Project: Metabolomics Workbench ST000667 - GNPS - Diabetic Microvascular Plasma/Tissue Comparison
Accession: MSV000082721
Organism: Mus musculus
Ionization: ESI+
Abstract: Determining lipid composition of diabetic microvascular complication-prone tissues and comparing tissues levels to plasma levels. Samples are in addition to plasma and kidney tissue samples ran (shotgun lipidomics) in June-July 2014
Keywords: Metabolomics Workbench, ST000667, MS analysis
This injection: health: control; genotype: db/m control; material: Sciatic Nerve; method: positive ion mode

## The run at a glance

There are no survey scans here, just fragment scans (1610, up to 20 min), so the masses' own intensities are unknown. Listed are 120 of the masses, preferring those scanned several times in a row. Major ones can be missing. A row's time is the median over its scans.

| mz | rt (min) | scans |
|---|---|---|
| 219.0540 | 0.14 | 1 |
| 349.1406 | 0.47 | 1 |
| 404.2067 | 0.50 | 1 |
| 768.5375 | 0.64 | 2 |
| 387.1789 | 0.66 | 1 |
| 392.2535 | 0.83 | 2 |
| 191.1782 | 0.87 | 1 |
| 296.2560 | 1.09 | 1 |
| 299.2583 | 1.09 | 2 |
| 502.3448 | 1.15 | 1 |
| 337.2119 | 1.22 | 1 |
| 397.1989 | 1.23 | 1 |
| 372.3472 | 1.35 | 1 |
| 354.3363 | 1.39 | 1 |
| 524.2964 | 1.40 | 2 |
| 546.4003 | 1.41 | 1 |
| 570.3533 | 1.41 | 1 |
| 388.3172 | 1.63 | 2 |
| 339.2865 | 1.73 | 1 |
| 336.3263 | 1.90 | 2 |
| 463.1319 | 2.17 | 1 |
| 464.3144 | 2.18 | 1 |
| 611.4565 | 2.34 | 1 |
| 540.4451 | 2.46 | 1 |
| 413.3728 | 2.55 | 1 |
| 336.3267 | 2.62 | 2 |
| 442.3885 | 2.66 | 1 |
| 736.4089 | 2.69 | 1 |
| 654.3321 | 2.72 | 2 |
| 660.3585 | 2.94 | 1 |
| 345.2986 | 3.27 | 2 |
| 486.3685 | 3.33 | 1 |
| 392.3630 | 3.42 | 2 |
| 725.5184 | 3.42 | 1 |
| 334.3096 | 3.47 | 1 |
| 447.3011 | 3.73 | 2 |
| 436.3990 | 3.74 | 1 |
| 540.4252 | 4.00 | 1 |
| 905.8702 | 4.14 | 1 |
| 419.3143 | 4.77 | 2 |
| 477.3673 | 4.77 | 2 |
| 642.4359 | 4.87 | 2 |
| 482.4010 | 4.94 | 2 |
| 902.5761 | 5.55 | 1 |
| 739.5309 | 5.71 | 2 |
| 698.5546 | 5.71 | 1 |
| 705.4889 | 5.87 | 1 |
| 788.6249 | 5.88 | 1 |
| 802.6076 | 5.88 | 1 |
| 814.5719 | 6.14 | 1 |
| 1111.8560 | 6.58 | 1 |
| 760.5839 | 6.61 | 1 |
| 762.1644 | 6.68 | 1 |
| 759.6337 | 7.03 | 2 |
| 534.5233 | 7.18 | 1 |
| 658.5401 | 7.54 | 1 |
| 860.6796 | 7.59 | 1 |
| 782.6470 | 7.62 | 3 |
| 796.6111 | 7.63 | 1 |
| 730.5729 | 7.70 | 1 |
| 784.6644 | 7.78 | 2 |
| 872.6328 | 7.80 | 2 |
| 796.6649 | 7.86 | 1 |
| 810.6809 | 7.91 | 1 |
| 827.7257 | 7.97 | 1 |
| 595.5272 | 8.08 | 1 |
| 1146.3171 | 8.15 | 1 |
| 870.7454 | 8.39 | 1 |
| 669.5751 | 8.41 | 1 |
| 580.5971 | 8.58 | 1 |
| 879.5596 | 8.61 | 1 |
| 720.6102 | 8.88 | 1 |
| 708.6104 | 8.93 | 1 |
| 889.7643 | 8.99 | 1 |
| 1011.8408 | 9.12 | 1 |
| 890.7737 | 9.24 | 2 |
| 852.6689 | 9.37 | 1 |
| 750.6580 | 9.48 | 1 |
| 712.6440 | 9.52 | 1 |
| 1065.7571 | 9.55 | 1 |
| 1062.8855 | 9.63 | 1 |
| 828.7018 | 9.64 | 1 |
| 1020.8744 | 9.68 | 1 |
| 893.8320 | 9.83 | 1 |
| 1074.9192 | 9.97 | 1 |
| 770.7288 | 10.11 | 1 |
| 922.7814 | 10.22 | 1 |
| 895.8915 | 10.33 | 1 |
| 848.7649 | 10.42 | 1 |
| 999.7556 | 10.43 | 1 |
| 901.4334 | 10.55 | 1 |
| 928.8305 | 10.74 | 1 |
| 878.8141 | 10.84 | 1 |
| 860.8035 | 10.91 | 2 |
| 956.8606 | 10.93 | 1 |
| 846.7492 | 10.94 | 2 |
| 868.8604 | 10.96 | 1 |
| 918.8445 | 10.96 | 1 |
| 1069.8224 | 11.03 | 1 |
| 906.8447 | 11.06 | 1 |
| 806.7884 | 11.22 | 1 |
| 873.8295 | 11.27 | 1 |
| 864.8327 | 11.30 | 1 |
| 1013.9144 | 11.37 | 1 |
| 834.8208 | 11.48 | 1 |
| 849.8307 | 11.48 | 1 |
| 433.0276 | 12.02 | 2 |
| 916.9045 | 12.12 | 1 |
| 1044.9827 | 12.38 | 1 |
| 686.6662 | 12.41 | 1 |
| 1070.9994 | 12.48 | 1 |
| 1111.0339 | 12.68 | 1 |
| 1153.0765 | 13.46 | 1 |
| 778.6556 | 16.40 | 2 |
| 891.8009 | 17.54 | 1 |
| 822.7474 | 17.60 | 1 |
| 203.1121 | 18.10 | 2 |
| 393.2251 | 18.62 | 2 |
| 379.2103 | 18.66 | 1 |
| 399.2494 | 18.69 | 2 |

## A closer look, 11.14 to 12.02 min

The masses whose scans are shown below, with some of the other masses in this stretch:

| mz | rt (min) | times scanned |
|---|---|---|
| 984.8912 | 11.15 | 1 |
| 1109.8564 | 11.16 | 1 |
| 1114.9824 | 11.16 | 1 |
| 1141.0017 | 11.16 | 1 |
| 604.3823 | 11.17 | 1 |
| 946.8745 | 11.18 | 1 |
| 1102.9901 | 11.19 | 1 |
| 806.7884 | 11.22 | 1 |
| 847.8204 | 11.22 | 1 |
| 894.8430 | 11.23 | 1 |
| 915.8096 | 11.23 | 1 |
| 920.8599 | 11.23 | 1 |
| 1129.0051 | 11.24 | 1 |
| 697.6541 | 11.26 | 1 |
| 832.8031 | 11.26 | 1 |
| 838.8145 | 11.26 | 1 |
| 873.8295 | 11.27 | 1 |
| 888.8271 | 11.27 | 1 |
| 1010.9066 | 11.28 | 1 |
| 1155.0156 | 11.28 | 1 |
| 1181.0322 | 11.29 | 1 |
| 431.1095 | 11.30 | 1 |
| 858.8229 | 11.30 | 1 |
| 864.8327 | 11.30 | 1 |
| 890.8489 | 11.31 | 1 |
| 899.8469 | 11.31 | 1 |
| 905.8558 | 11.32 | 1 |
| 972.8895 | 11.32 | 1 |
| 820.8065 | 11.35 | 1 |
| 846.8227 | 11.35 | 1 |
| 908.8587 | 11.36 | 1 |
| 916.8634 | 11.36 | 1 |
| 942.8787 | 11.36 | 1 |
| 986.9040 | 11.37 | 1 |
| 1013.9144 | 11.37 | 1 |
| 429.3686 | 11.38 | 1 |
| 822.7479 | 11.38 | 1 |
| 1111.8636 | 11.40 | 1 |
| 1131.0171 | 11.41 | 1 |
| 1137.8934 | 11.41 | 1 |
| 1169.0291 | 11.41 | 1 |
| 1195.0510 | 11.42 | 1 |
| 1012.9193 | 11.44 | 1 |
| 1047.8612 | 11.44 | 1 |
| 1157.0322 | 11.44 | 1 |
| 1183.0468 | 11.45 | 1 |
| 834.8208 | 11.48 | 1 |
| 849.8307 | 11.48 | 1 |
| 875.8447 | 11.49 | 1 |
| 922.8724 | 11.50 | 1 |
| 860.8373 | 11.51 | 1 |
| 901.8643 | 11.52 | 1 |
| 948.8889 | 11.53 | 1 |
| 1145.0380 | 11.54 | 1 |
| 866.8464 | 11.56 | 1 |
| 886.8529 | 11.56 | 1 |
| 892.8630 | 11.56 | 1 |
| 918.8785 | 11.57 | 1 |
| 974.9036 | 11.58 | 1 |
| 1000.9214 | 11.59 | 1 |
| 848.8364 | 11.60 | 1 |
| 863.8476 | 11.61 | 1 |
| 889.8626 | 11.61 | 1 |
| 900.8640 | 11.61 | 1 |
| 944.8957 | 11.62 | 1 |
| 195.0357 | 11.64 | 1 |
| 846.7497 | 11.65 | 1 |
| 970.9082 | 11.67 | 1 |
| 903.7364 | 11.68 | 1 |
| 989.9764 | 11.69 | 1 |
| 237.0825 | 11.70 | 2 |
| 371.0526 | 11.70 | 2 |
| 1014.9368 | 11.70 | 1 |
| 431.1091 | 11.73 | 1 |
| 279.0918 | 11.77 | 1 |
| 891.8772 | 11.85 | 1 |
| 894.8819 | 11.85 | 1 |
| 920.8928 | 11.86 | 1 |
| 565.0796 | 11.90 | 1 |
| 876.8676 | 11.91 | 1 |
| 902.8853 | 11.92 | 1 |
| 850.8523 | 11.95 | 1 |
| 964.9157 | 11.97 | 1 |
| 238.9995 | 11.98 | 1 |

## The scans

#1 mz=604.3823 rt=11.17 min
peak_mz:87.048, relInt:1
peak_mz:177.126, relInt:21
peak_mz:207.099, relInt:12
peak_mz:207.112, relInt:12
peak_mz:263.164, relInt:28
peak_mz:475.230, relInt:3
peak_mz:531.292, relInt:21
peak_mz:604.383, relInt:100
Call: The ion is C34H54NO8+. Confidence 0.98. Class: Benzene and substituted derivatives.
Assigned peaks: 177.126: C12H17O+ | 263.164: C16H23O3+ | 475.230: C26H35O8+ | 531.292: C30H43O8+ (loss of C4H11N) | 604.383: precursor

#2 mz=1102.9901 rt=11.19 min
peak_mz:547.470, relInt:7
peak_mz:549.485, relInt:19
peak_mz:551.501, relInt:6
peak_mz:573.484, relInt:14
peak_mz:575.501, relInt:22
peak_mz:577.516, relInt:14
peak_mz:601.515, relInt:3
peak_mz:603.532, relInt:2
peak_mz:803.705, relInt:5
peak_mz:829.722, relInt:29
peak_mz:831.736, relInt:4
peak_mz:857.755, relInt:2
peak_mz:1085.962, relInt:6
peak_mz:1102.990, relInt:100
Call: Ion formula probably C69H132NO8+.

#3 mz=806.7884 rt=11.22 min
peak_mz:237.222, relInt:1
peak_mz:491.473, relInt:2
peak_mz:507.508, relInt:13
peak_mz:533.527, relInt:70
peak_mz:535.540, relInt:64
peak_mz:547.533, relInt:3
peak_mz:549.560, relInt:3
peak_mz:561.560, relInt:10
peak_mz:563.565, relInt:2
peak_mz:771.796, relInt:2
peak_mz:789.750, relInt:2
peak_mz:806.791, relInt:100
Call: Ion formula probably C52H104NO4+. Confidence 0.62.
Assigned peaks: 533.527: C36H69O2+ | 549.560: C37H73O2+ | 561.560: C38H73O2+ | 806.791: precursor

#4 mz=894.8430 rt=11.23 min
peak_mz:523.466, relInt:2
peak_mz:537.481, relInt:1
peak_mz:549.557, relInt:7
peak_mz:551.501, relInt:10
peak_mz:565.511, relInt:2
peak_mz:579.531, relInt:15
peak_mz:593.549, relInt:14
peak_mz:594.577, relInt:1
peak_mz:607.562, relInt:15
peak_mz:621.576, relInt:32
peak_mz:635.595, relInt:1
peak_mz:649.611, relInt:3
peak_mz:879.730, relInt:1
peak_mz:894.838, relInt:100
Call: Level 4: C56H112NO6+.
Assigned peaks: 549.557: C37H73O2+ | 551.501: C35H67O4+ | 579.531: C37H71O4+ | 593.549: C38H73O4+ | 607.562: C39H75O4+ | 649.611: C42H81O4+

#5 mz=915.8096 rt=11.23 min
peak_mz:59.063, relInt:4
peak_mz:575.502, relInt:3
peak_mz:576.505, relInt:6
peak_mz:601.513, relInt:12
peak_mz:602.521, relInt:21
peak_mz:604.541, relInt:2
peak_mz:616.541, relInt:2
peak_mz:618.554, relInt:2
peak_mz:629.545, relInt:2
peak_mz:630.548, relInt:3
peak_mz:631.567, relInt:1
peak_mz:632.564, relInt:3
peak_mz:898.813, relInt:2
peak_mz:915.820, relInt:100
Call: Ion formula probably C57H107N2O6+. This ion alone may not settle the call. Confidence 0.83.
Assigned peaks: 576.505: C36H66NO4+ | 601.513: C34H69N2O6+ | 602.521: C38H68NO4+ | 629.545: C36H73N2O6+ | 630.548: C40H72NO4+ | 632.564: C40H74NO4+ | 915.820: precursor

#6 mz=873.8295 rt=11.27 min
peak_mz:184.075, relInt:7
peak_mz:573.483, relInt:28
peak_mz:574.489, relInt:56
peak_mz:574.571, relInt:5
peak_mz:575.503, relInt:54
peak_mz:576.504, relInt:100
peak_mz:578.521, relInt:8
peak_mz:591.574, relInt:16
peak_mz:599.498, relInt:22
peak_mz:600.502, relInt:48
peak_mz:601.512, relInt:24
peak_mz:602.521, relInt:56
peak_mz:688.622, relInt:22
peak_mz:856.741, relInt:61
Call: Ion formula probably C57H109O5+. This ion alone may not settle the call.

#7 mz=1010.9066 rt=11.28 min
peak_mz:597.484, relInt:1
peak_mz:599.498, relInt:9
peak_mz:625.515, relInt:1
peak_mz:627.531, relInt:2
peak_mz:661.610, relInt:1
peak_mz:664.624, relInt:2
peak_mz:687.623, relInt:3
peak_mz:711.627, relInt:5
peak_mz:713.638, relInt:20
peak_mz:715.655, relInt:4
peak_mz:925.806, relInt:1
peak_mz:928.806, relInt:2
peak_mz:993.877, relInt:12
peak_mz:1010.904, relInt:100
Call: The ion is C65H120NO6+. Confidence 0.99. Class: Glycerolipids.
Assigned peaks: 597.484: C39H65O4+ | 625.515: C41H69O4+ | 627.531: C41H71O4+ | 661.610: C43H81O4+ | 664.624: C42H82NO4+ | 711.627: C47H83O4+ | 1010.904: precursor

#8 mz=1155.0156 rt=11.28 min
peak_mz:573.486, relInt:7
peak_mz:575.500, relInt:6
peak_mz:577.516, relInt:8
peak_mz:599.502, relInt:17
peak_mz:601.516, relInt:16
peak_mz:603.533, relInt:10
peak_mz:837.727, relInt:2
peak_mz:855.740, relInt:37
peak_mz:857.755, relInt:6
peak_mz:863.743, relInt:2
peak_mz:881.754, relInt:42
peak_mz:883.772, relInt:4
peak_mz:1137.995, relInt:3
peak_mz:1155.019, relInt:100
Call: Ion C73H136NO8+, likely [M+NH4]+ of C73H132O8; structure open. Confidence 0.99. Class: Glycerolipids.
Ranked candidates for C73H132O8 [M+NH4]+: CCCCCC=CCC=CCCCCCCCC(=O)OCC(COC(=O)CCCCCCCC=CCC=CCCCCC)OC(=O)CCCCCCCC(CCCCCCCCC)OC(=O)CCCCCCCCCCCCCCC (22%) | CCCCCC=CCC=CCCCCCCCC(=O)OCC(COC(=O)CCCCCCCC=CCC=CCCCCC)OC(=O)CCCCCC(CCCCCCCCCCC)OC(=O)CCCCCCCCCCCCCCC (18%) | CCCCCC=CCC=CCCCCCCCC(=O)OCC(COC(=O)CCCCCCCC=CCC=CCCCCC)OC(=O)CCCC(CCCCCCCCCCCCC)OC(=O)CCCCCCCCCCCCCCC (13%) | something else (47%)
Assigned peaks: 837.727: C51H97O8+ | 855.740: C55H99O6+ | 857.755: C55H101O6+ | 863.743: C53H99O8+ | 881.754: C57H101O6+ | 883.772: C57H103O6+ | 1137.995: C73H133O8+ (loss of NH3) | 1155.019: precursor

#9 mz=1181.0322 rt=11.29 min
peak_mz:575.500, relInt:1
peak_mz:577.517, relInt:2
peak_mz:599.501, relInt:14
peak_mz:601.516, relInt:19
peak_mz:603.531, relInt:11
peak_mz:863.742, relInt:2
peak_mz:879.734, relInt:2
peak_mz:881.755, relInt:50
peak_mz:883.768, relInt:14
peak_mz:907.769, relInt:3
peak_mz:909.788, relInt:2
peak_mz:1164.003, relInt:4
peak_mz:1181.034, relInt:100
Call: Ion formula probably C75H138NO8+. Confidence 0.65. Class: Glycerolipids.
Assigned peaks: 863.742: C53H99O8+ | 881.755: C57H101O6+ | 907.769: C59H103O6+ | 1181.034: precursor

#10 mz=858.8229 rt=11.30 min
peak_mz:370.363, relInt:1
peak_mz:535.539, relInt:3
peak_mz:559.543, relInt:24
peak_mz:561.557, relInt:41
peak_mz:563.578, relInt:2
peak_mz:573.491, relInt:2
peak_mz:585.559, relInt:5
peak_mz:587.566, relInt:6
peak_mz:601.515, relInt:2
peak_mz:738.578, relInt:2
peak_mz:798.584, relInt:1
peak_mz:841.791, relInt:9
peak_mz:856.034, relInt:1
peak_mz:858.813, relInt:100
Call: Formula: undetermined. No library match. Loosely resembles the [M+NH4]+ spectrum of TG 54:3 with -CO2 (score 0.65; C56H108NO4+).

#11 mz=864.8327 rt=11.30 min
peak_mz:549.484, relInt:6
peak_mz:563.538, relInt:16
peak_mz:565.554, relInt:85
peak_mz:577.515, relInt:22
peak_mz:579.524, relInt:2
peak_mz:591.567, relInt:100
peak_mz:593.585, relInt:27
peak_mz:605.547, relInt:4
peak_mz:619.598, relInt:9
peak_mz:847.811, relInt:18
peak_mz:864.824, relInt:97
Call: Precursor loses NH3 to 847.811. Formula: undetermined. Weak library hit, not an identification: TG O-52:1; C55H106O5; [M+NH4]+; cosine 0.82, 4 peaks.

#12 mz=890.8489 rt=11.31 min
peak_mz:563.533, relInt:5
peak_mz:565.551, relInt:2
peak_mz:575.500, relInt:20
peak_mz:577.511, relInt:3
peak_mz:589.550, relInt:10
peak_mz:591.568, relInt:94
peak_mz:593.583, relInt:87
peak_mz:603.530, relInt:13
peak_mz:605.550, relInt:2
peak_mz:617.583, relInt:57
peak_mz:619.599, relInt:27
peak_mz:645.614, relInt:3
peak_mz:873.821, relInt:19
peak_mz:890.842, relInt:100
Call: Formula only (level 4): ion C57H112NO5+; adduct uncertain.
Assigned peaks: 591.568: C39H75O3+ | 593.583: C39H77O3+ | 617.583: C41H77O3+ | 619.599: C41H79O3+

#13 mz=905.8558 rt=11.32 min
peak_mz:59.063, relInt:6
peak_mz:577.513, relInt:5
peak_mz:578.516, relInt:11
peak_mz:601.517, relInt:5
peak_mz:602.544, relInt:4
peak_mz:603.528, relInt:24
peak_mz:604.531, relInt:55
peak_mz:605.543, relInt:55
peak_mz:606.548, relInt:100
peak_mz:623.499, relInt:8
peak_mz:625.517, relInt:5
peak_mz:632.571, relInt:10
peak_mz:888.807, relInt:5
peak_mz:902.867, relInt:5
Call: Ion formula probably C57H113N2O5+. This ion alone may not settle the call. Confidence 0.84.
Assigned peaks: 578.516: C36H68NO4+ | 606.548: C38H72NO4+

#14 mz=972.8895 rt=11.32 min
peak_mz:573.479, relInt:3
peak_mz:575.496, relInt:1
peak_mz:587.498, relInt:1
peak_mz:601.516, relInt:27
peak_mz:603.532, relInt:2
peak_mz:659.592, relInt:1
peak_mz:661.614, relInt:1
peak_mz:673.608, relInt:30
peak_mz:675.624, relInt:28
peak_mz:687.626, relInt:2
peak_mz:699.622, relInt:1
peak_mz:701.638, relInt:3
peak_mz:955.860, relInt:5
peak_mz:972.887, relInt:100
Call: Precursor ion composition C62H118NO6+; no structure assigned.
Assigned peaks: 601.516: C39H69O4+ | 603.532: C39H71O4+ | 661.614: C43H81O4+ | 687.626: C45H83O4+ | 972.887: precursor

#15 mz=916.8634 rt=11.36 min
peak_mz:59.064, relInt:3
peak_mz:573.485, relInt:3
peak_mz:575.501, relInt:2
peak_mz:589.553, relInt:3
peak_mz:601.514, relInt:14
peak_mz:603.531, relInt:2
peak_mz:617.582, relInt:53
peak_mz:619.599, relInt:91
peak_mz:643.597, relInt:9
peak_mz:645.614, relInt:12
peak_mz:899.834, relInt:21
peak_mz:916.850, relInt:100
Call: Ion formula probably C59H114NO5+.
Assigned peaks: 619.599: C41H79O3+ | 645.614: C43H81O3+

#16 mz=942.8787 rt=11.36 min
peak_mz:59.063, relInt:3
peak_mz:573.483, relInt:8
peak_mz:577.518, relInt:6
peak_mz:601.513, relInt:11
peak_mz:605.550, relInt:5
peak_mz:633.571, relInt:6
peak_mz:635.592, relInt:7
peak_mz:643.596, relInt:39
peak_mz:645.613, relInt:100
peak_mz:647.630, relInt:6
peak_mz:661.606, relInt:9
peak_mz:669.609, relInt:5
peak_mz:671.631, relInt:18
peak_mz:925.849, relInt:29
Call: Ion formula probably C61H116NO5+.

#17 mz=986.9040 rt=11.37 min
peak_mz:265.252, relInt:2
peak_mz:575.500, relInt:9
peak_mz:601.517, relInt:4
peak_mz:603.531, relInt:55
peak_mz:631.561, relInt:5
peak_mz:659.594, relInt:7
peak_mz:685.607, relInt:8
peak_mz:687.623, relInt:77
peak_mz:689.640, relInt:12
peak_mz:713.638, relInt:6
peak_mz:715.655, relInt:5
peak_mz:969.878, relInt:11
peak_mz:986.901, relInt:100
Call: Formula only (level 4): ion C63H120NO6+; adduct uncertain.
Assigned peaks: 575.500: C37H67O4+ | 601.517: C39H69O4+ | 603.531: C39H71O4+ | 659.594: C43H79O4+ | 689.640: C45H85O4+ | 715.655: C47H87O4+ | 969.878: C63H117O6+ (loss of NH3)

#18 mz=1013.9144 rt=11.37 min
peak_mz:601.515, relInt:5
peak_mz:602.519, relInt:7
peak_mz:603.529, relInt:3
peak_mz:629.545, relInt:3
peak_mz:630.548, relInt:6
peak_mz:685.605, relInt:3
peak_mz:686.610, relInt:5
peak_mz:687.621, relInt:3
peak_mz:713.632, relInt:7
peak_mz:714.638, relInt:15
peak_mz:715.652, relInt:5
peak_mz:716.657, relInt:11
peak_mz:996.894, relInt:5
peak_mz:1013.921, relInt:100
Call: Ion formula probably C64H121N2O6+. This ion alone may not settle the call. Confidence 0.89.
Assigned peaks: 602.519: C38H68NO4+ | 603.529: C34H71N2O6+ | 629.545: C36H73N2O6+ | 630.548: C40H72NO4+ | 685.605: C40H81N2O6+ | 686.610: C44H80NO4+ | 687.621: C40H83N2O6+ | 714.638: C46H84NO4+ | 715.652: C42H87N2O6+ | 716.657: C46H86NO4+ | 996.894: C64H118NO6+ (loss of NH3) | 1013.921: precursor

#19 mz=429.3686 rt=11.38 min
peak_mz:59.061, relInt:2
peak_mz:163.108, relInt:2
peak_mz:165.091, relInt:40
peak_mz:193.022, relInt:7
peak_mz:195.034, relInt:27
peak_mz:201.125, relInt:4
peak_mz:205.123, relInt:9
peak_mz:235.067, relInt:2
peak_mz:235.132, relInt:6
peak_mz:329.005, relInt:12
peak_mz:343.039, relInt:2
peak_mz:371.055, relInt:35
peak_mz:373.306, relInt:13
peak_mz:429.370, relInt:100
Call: Ion formula probably C29H49O2+. This scan alone may not settle the call.

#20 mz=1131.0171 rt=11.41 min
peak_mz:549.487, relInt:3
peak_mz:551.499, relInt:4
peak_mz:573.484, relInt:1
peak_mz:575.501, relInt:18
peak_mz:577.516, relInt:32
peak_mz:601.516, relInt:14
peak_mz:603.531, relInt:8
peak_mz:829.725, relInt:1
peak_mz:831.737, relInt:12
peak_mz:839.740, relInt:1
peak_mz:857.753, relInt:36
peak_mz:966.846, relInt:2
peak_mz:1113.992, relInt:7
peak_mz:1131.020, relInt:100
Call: The ion is C71H136NO8+.

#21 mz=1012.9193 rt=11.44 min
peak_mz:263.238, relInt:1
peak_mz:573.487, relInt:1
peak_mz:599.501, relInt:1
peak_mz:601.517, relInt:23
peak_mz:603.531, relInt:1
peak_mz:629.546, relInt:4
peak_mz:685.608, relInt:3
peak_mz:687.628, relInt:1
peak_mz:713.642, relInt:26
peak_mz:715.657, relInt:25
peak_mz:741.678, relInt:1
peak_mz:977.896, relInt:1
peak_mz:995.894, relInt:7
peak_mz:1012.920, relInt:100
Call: triacylglycerol; TG 62:4; C65H118O6; [M+NH4]+. Only the total of carbons and double bonds is known.
Assigned peaks: 601.517: C39H69O4+ | 603.531: C39H71O4+ | 629.546: C41H73O4+ | 685.608: C45H81O4+ | 713.642: C47H85O4+ | 715.657: C47H87O4+ | 995.894: C65H119O6+ (loss of NH3) | 1012.920: precursor

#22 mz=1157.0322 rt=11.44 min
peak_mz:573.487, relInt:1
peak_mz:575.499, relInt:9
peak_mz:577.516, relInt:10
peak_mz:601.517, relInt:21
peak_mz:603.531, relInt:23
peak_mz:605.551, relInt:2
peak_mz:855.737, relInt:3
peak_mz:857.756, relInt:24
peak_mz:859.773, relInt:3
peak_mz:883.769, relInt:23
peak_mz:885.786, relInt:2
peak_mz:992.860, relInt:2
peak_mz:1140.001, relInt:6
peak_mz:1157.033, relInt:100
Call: Ion C73H138NO8+, likely [M+NH4]+ of C73H134O8; structure open.

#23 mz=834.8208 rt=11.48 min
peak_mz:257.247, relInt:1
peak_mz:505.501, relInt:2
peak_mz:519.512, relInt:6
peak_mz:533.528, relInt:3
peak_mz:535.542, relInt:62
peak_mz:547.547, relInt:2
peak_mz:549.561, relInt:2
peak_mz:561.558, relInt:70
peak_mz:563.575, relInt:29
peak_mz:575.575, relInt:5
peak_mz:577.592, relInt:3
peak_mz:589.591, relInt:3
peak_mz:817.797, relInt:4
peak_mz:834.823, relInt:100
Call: Ion formula probably C54H108NO4+. Confidence 0.63. Class: Fatty Acyls.
Assigned peaks: 519.512: C35H67O2+ | 535.542: C36H71O2+ | 561.558: C38H73O2+ | 563.575: C38H75O2+ | 575.575: C39H75O2+ | 577.592: C39H77O2+ | 589.591: C40H77O2+ | 817.797: C54H105O4+ (loss of NH3) | 834.823: precursor

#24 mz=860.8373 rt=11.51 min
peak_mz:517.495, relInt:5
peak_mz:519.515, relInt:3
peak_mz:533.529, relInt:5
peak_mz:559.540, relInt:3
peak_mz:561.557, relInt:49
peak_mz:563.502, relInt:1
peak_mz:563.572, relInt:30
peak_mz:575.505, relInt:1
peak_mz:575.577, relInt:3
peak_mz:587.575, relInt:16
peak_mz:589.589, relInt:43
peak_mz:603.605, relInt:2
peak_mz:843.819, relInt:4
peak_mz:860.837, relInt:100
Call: Ion formula probably C56H110NO4+. Confidence 0.52.
Assigned peaks: 517.495: C35H65O2+ | 519.515: C35H67O2+ | 533.529: C36H69O2+ | 561.557: C38H73O2+ | 575.577: C39H75O2+ | 587.575: C40H75O2+ | 589.589: C40H77O2+ | 843.819: C56H107O4+ (loss of NH3) | 860.837: precursor

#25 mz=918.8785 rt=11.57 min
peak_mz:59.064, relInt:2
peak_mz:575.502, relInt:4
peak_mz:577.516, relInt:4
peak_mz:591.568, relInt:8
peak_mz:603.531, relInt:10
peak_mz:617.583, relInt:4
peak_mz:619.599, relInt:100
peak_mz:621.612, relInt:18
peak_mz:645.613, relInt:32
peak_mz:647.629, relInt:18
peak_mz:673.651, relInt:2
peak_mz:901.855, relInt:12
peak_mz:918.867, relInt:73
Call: Ion formula probably C59H116NO5+. Confidence 0.84.
Assigned peaks: 591.568: C39H75O3+ | 617.583: C41H77O3+ | 619.599: C41H79O3+ | 901.855: C59H113O5+ (loss of NH3)

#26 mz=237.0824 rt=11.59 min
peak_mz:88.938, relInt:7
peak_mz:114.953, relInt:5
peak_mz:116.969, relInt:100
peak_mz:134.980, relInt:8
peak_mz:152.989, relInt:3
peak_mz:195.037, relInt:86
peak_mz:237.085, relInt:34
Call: Likely inorganic or metal-containing ion. Confidence 0.93.

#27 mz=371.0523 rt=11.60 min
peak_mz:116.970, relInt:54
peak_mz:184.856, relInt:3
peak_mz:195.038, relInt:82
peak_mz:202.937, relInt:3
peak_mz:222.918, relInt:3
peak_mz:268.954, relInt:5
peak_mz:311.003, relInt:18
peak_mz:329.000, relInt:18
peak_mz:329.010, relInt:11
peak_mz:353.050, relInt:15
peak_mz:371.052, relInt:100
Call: Likely metal adduct ion. This scan alone may not settle the call. Confidence 0.76.

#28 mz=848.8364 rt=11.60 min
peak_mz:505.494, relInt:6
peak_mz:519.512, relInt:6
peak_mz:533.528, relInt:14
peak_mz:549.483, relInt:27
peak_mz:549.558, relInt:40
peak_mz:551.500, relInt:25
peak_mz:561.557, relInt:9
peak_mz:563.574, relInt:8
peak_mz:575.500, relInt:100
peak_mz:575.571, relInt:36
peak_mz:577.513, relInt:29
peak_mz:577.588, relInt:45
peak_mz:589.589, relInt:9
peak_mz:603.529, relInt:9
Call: Ion formula probably C55H110NO4+. This ion alone may not settle the call.

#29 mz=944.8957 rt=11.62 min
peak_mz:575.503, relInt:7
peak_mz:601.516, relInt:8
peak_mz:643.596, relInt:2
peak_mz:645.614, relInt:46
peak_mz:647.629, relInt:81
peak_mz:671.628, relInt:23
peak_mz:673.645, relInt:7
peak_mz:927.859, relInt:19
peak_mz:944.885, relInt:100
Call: The ion is C61H118NO5+. This ion alone may not settle the call.

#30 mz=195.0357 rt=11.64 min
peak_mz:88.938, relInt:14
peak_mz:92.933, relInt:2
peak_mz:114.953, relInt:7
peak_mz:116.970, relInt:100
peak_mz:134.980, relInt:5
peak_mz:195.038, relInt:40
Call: Likely inorganic or metal-containing ion. Confidence 0.80.

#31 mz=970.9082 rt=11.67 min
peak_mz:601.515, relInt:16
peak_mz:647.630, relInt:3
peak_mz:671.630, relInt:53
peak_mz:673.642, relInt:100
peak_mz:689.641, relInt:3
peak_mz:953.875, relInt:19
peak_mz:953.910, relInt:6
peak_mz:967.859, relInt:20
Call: Ion formula probably C63H120NO5+. This ion alone may not settle the call. Confidence 0.68.
Assigned peaks: 671.630: C45H83O3+

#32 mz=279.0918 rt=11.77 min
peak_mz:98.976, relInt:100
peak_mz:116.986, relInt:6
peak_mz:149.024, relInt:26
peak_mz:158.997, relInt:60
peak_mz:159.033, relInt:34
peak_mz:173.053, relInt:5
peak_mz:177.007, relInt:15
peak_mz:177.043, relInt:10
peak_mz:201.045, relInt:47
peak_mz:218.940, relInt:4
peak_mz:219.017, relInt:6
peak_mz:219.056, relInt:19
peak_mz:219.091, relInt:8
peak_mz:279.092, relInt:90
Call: Likely metal adduct ion. Confidence 0.56.

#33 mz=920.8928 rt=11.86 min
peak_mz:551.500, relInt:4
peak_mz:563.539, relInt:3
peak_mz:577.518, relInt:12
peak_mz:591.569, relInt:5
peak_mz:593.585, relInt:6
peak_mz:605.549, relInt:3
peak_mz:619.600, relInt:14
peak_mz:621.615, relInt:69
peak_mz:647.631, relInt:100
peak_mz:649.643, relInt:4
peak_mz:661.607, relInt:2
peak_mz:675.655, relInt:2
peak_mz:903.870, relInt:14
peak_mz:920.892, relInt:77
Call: Precursor loses NH3 to 903.870. Formula: undetermined. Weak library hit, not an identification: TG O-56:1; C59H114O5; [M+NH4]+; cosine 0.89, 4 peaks. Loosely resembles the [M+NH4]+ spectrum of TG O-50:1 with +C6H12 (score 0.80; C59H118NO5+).

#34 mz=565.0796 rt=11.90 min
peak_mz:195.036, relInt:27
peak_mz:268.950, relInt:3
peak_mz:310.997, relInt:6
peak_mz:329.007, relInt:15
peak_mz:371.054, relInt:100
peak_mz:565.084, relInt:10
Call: Formula candidates: C16H27N2O16P2+ 0.09. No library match.

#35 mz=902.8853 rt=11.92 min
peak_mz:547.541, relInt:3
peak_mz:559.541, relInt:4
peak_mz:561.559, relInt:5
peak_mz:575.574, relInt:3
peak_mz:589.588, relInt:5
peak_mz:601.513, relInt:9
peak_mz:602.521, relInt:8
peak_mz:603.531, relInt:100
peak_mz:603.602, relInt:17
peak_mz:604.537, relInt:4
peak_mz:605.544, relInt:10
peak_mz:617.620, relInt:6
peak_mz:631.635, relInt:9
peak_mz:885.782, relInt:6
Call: Ion formula probably C59H116NO4+. This ion alone may not settle the call.

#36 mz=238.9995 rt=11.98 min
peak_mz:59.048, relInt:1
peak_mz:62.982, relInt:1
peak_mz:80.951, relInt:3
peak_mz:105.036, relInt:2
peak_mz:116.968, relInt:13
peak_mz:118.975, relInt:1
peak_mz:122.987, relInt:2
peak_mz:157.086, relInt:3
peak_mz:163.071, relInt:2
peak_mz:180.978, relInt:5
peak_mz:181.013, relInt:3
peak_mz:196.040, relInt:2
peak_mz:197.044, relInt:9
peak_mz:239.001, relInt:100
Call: Likely calcium adduct ion: CaC4H11N2O5S+. Confidence 0.59.

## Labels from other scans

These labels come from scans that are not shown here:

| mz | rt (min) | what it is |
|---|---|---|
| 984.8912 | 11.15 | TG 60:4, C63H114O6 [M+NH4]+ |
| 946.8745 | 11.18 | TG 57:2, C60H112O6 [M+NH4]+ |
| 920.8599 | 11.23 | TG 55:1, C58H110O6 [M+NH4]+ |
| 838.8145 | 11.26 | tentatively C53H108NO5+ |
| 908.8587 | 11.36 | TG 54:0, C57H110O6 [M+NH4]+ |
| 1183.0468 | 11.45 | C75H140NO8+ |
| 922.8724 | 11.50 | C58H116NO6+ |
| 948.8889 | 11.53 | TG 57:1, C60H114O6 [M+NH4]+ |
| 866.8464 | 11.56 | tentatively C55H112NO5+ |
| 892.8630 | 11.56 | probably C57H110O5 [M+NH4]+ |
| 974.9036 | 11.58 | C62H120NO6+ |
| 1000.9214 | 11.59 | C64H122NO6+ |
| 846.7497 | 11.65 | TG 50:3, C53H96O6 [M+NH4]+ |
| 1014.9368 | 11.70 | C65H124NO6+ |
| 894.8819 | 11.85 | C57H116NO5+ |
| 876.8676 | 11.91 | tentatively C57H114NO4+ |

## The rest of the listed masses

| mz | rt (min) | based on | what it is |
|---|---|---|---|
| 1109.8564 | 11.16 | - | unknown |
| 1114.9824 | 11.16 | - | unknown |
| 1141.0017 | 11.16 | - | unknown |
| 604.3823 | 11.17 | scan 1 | C34H54NO8+ |
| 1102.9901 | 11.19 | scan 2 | tentatively C69H132NO8+ |
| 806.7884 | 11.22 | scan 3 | tentatively C52H104NO4+ |
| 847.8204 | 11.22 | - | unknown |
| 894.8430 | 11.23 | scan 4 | C56H112NO6+ |
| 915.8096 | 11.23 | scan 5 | tentatively C57H107N2O6+ |
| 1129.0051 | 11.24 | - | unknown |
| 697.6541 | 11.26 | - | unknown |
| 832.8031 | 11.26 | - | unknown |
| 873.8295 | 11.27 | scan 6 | tentatively C57H109O5+ |
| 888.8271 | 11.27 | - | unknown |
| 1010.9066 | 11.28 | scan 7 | C65H120NO6+ |
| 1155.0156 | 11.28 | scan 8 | probably C73H132O8 [M+NH4]+ |
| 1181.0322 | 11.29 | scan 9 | tentatively C75H138NO8+ |
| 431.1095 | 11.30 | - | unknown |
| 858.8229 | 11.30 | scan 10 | unknown |
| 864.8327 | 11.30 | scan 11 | unknown |
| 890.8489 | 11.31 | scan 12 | C57H112NO5+ |
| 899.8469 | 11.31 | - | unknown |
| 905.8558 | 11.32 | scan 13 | tentatively C57H113N2O5+ |
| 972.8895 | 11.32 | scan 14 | C62H118NO6+ |
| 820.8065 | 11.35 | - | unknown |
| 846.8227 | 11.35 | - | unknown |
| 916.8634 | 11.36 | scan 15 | tentatively C59H114NO5+ |
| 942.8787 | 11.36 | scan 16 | tentatively C61H116NO5+ |
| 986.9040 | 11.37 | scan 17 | C63H120NO6+ |
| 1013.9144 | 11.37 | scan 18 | tentatively C64H121N2O6+ |
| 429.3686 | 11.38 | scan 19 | tentatively C29H49O2+ |
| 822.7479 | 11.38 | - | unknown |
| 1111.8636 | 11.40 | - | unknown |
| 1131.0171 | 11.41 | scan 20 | probably C71H136NO8+ |
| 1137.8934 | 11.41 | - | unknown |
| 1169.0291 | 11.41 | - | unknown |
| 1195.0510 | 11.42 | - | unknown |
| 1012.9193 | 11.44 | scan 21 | TG 62:4, C65H118O6 [M+NH4]+ |
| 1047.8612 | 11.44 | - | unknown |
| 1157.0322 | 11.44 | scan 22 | probably C73H134O8 [M+NH4]+ |
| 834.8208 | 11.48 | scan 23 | tentatively C54H108NO4+ |
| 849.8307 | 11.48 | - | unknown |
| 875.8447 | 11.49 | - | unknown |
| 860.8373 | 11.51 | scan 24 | tentatively C56H110NO4+ |
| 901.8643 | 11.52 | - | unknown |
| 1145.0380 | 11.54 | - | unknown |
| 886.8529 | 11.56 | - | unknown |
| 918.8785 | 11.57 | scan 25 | tentatively C59H116NO5+ |
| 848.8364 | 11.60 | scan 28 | tentatively C55H110NO4+ |
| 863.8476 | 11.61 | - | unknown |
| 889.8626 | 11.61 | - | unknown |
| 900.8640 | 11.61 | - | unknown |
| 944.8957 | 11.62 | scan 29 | probably C61H118NO5+ |
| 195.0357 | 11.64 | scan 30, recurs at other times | probably an inorganic or metal-containing ion (perhaps background, or a peak's tail) |
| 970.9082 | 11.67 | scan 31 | tentatively C63H120NO5+ |
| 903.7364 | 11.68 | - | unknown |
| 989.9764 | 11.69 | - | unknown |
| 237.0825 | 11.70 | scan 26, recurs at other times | probably an inorganic or metal-containing ion (perhaps background, or a peak's tail) |
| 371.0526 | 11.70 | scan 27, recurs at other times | probably a metal adduct ion (perhaps background, or a peak's tail) |
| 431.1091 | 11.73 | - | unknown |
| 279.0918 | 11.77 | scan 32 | probably a metal adduct ion |
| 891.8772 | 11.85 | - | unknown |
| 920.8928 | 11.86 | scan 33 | unknown |
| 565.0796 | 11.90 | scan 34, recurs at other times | unknown (perhaps background, or a peak's tail) |
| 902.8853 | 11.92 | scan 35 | tentatively C59H116NO4+ |
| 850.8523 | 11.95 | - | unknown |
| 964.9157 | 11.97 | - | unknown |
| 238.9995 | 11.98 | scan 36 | probably a calcium adduct ion |